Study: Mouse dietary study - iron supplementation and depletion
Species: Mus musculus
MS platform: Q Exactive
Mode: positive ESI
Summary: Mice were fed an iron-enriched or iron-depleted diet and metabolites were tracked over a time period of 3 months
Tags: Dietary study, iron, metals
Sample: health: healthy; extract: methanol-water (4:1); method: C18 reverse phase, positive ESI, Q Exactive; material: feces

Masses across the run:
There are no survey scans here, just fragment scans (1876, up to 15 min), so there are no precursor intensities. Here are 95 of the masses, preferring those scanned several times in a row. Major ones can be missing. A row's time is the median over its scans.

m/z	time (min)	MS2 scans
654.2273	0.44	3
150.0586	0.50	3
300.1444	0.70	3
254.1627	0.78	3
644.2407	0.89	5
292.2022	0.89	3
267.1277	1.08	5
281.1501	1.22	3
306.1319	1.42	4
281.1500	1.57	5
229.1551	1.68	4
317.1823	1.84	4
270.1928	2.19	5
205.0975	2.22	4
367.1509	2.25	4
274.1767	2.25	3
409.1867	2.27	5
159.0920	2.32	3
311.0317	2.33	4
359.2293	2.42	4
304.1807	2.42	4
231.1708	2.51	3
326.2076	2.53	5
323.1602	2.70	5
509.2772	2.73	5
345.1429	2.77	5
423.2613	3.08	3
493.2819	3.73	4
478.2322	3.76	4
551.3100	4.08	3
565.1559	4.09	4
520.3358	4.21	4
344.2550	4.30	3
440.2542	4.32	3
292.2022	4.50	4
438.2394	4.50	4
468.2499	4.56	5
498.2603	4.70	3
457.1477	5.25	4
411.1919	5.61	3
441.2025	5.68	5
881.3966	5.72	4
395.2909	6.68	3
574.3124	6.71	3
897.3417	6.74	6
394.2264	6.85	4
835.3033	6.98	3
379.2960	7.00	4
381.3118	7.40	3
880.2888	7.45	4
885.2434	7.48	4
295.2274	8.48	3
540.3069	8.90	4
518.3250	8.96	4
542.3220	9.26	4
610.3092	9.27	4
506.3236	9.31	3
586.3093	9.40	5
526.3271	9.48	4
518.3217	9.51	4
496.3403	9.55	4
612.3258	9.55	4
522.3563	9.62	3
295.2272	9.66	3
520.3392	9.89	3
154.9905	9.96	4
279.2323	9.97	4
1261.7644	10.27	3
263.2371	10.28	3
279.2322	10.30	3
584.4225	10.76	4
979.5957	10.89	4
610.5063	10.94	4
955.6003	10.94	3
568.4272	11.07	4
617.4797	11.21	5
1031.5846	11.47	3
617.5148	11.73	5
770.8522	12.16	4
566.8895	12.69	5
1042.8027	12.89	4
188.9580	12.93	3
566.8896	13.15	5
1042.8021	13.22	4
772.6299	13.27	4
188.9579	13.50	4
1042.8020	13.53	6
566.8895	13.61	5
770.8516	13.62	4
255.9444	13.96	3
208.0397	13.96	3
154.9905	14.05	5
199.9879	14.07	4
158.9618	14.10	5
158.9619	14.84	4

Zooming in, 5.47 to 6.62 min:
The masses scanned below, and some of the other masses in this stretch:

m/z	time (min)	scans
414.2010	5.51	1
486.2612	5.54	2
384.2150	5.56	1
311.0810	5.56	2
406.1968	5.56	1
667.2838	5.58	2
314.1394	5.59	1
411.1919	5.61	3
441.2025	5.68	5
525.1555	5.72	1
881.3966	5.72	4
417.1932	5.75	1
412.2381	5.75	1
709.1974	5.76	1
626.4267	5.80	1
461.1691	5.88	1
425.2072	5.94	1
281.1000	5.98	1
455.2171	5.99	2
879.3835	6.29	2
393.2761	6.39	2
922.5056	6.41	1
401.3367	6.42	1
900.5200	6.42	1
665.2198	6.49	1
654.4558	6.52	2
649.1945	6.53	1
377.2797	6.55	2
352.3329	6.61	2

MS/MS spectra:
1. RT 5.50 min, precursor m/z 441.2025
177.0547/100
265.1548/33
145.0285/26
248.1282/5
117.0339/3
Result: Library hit: Diferuloyl putrescine; C24H28N2O6; [M+H]+; COc1cc(C=CC(=O)NCCCCNC(=O)C=Cc2ccc(O)c(OC)c2)ccc1O.

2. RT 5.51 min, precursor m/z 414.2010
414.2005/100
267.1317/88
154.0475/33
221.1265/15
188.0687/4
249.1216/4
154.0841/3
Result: Peaks explained: 267.1317 C11H20N2NaO4+, 221.1265 C10H18N2NaO2+, 154.0475 C5H9NNaO3+. Likely formula C20H29N3O5 ([M+Na]+, ion C20H29N3NaO5+).

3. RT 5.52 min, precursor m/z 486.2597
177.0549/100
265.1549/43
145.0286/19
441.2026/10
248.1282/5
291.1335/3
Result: Precursor loses C2H7N to 441.2026. Ranked ion formulas (unconfirmed): C26H36N3O6+, score 0.11. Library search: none.

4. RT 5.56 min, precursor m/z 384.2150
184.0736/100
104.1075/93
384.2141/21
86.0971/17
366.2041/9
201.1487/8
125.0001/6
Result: A weak lead: LPC 8:0, C16H34NO7P, [M+H]+.

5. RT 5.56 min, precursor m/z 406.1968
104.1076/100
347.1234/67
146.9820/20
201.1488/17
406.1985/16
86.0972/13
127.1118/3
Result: Comes out with scan 4, and the two masses fit one molecule, C16H34NO7P, as [M+H]+ there and [M+Na]+ here. Precursor loses C3H9N to 347.1234. Assigned ions: 347.1234 C13H25NaO7P+, 201.1488 C11H21O3+, 146.9820 C2H5NaO4P+, 104.1076 C5H14NO+, 86.0972 C5H12N+. A weak lead: LPC 8:0, C16H34NO7P, [M+Na]+.

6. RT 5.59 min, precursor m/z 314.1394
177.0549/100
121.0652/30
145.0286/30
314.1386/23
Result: Putatively feruloyltyramine (C18H19NO4, [M+H]+): c1cc(CCNC(=O)C=Cc2ccc(O)c(OC)c2)ccc1O. Compound class: Phenols.

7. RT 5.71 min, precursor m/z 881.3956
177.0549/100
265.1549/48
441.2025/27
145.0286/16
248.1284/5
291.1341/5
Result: This mass peaks at the same time as that of scan 1, and the two masses fit one molecule, C24H28N2O6, as [M+H]+ there and [2M+H]+ here. That would make the ion C48H57N4O12+.

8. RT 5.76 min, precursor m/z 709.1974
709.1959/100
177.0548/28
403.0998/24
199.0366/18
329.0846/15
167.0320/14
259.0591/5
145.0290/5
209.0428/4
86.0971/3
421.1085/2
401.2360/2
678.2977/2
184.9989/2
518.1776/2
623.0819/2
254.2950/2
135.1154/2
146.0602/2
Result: Fragment formulas: 403.0998 C18H20NaO9+, 177.0548 C10H9O3+. Likely formula C30H38O18 ([M+Na]+, ion C30H38NaO18+).
Ranked candidates for C30H38O18 [M+Na]+:
COc1cc(C=CC(=O)OC2C(O)C(CO)OC2(COC(C)=O)OC2OC(COC(C)=O)C(O)C(OC(C)=O)C2OC(C)=O)ccc1O (19%)
COc1cc(C=CC(=O)OCC2OC(COC(C)=O)(OC3OC(COC(C)=O)C(OC(C)=O)C(O)C3OC(C)=O)C(O)C2O)ccc1O (17%)
not listed (64%)

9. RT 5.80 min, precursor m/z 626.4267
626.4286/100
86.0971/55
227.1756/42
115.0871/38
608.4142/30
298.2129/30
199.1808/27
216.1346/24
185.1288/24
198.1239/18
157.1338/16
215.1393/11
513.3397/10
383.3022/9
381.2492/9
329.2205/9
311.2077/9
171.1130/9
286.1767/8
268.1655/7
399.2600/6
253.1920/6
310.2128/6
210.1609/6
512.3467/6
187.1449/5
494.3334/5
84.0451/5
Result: Likely formula C30H55N7O7 ([M+H]+, ion C30H56N7O7+). Likely class: Carboxylic acids and derivatives.

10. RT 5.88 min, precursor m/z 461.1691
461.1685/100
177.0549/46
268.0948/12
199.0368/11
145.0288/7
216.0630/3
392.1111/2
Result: Likely formula C24H26N2O6 ([M+Na]+, ion C24H26N2NaO6+).
Ranked candidates for C24H26N2O6 [M+Na]+:
COc1cc(C=CC(=O)NCC=CCNC(=O)C=Cc2ccc(O)c(OC)c2)ccc1O (in silico) (10%)
COc1cc(C=CC(=O)NC2CCC2NC(=O)C=Cc2ccc(O)c(OC)c2)ccc1O (in silico) (5%)
COc1ccc(C=CC(=O)NC2CC(NC(=O)C=Cc3ccc(OC)c(O)c3)C2)cc1O (4%)
COc1cc(C=CC(=O)N2CCN(C(=O)C=Cc3ccc(O)c(OC)c3)CC2)ccc1O (3%)
not listed (78%)

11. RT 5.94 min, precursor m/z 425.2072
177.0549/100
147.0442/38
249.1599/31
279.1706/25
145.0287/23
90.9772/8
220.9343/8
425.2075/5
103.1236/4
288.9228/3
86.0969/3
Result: Likely formula C24H28N2O5 ([M+H]+, ion C24H29N2O5+). Likely class: Cinnamic acids and derivatives.
Ranked candidates for C24H28N2O5 [M+H]+:
COc1cc(C=CC(=O)NCCCCCNC(=O)C=Cc2ccc(O)cc2)ccc1O (in silico) (22%)
not listed (78%)

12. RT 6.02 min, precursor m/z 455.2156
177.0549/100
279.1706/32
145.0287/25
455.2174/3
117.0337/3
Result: Peaks explained: 279.1706 C15H23N2O3+, 177.0549 C10H9O3+, 145.0287 C9H5O2+. Likely formula C25H30N2O6 ([M+H]+, ion C25H31N2O6+). Likely class: Cinnamic acids and derivatives.
Ranked candidates for C25H30N2O6 [M+H]+:
COc1cc(C=CC(=O)NCCCCCNC(=O)C=Cc2ccc(O)c(OC)c2)ccc1O (in silico) (21%)
not listed (79%)

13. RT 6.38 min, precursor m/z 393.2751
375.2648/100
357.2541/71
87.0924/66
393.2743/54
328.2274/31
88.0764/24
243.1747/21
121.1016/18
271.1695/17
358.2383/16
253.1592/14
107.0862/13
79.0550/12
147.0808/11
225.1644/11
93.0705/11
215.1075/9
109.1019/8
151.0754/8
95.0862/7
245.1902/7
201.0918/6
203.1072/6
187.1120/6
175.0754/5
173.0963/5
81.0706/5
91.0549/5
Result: Best formula C22H36N2O4 as [M+H]+; not identified further.

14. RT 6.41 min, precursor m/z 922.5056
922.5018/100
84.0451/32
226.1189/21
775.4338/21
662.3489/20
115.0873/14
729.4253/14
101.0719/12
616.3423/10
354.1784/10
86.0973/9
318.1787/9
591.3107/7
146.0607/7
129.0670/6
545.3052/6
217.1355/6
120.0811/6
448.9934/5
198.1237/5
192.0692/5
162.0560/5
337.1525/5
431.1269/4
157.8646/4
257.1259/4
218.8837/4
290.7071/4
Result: Low-mass fragments fit 120.0811 C8H10N+, 115.0873 C5H11N2O+, 101.0719 C4H9N2O+, 86.0973 C5H12N+, 84.0451 C4H6NO+. Possible markers: 120.0811 (phenylalanine immonium), 86.0973 (leucine or isoleucine immonium), 84.0451 (glutamate or glutamine fragment). Formula: undetermined. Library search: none.

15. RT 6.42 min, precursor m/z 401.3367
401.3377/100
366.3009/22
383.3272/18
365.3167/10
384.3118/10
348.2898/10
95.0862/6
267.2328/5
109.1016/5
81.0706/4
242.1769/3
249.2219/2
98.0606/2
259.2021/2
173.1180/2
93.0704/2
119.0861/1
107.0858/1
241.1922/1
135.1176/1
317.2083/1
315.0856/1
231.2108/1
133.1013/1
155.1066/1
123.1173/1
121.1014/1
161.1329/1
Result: Fragment formulas: 384.3118 C22H42NO4+, 383.3272 C22H43N2O3+, 366.3009 C22H40NO3+, 365.3167 C22H41N2O2+, 348.2898 C22H38NO2+, 95.0862 C7H11+. Likely formula C22H44N2O4 ([M+H]+, ion C22H45N2O4+).

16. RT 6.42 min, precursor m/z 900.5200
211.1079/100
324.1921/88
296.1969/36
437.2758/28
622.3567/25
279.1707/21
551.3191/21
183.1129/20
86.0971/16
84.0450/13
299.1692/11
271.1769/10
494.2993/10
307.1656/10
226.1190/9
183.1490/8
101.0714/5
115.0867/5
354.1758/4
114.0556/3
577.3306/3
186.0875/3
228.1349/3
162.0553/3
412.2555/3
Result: Low-mass fragments fit 101.0714 C4H9N2O+, 86.0971 C5H12N+, 84.0450 C4H6NO+. Possible markers: 86.0971 (leucine or isoleucine immonium). Formula: undetermined. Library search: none.

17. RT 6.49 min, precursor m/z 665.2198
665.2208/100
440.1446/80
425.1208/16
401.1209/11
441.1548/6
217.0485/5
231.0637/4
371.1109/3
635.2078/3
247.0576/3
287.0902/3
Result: Likely formula C33H38O13 ([M+Na]+, ion C33H38NaO13+). Likely class: Furanoid lignans.
Ranked candidates for C33H38O13 [M+Na]+:
HDPP-syringaresinol, COc1cc(C(=O)C(CO)Oc2c(OC)cc(C3OCC4C(c5cc(OC)c(O)c(OC)c5)OCC34)cc2OC)cc(OC)c1O (in silico) (23%)
not listed (77%)

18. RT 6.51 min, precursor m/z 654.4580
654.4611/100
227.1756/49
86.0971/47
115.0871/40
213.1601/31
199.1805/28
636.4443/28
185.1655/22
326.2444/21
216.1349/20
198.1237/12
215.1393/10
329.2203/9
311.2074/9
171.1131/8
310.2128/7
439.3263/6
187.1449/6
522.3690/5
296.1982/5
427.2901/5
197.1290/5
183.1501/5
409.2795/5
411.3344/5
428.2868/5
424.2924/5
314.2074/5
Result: Low-mass fragments fit 115.0871 C5H11N2O+, 86.0971 C5H12N+. Possible markers: 86.0971 (leucine or isoleucine immonium). Formula: undetermined. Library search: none.

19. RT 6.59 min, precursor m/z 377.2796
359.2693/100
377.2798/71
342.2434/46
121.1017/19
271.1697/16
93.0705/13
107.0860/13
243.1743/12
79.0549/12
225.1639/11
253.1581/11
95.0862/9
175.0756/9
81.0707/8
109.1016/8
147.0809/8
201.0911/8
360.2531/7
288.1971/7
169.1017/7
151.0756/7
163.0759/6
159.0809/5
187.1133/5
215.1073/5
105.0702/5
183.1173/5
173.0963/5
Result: Peaks explained: 359.2693 C22H35N2O2+, 342.2434 C22H32NO2+. Likely formula C22H36N2O3 ([M+H]+, ion C22H37N2O3+).

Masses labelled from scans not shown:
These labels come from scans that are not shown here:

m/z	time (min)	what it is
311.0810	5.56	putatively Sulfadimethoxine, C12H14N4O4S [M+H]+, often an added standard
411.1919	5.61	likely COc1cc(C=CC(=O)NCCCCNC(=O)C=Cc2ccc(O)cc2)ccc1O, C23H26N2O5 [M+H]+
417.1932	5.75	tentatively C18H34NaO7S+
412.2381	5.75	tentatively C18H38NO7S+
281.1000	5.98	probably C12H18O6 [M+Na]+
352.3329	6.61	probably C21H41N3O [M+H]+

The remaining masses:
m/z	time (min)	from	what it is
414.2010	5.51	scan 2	probably C20H29N3O5 [M+Na]+
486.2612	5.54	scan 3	unassigned
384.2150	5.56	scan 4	tentatively LPC 8:0, C16H34NO7P [M+H]+
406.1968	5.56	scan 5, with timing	probably [M+Na]+ of the molecule that gives 384.2150 (tentatively LPC 8:0)
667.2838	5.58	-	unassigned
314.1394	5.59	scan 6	putatively feruloyltyramine, C18H19NO4 [M+H]+
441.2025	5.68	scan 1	putatively Diferuloyl putrescine, C24H28N2O6 [M+H]+
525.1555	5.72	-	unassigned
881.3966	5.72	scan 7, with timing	probably [2M+H]+ of the molecule that gives 441.2025 (putatively Diferuloyl putrescine)
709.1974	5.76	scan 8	probably C30H38O18 [M+Na]+
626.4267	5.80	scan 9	probably C30H55N7O7 [M+H]+
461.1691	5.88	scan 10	probably C24H26N2O6 [M+Na]+
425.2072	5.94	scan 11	probably C24H28N2O5 [M+H]+
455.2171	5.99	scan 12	probably C25H30N2O6 [M+H]+
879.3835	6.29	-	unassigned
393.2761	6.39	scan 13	probably C22H36N2O4 [M+H]+
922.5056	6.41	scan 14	unassigned
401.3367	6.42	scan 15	probably C22H44N2O4 [M+H]+
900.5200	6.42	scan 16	unassigned
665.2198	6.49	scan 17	probably C33H38O13 [M+Na]+
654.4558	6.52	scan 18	unassigned
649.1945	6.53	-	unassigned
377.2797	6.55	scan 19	probably C22H36N2O3 [M+H]+

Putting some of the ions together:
- At 5.56 min, 2 masses probably come from one molecule, tentatively LPC 8:0 (C16H34NO7P): 384.2150 [M+H]+ and 406.1968 [M+Na]+.
- At 5.68 min, 2 masses probably come from one molecule, putatively Diferuloyl putrescine (C24H28N2O6): 441.2025 [M+H]+ and 881.3966 [2M+H]+.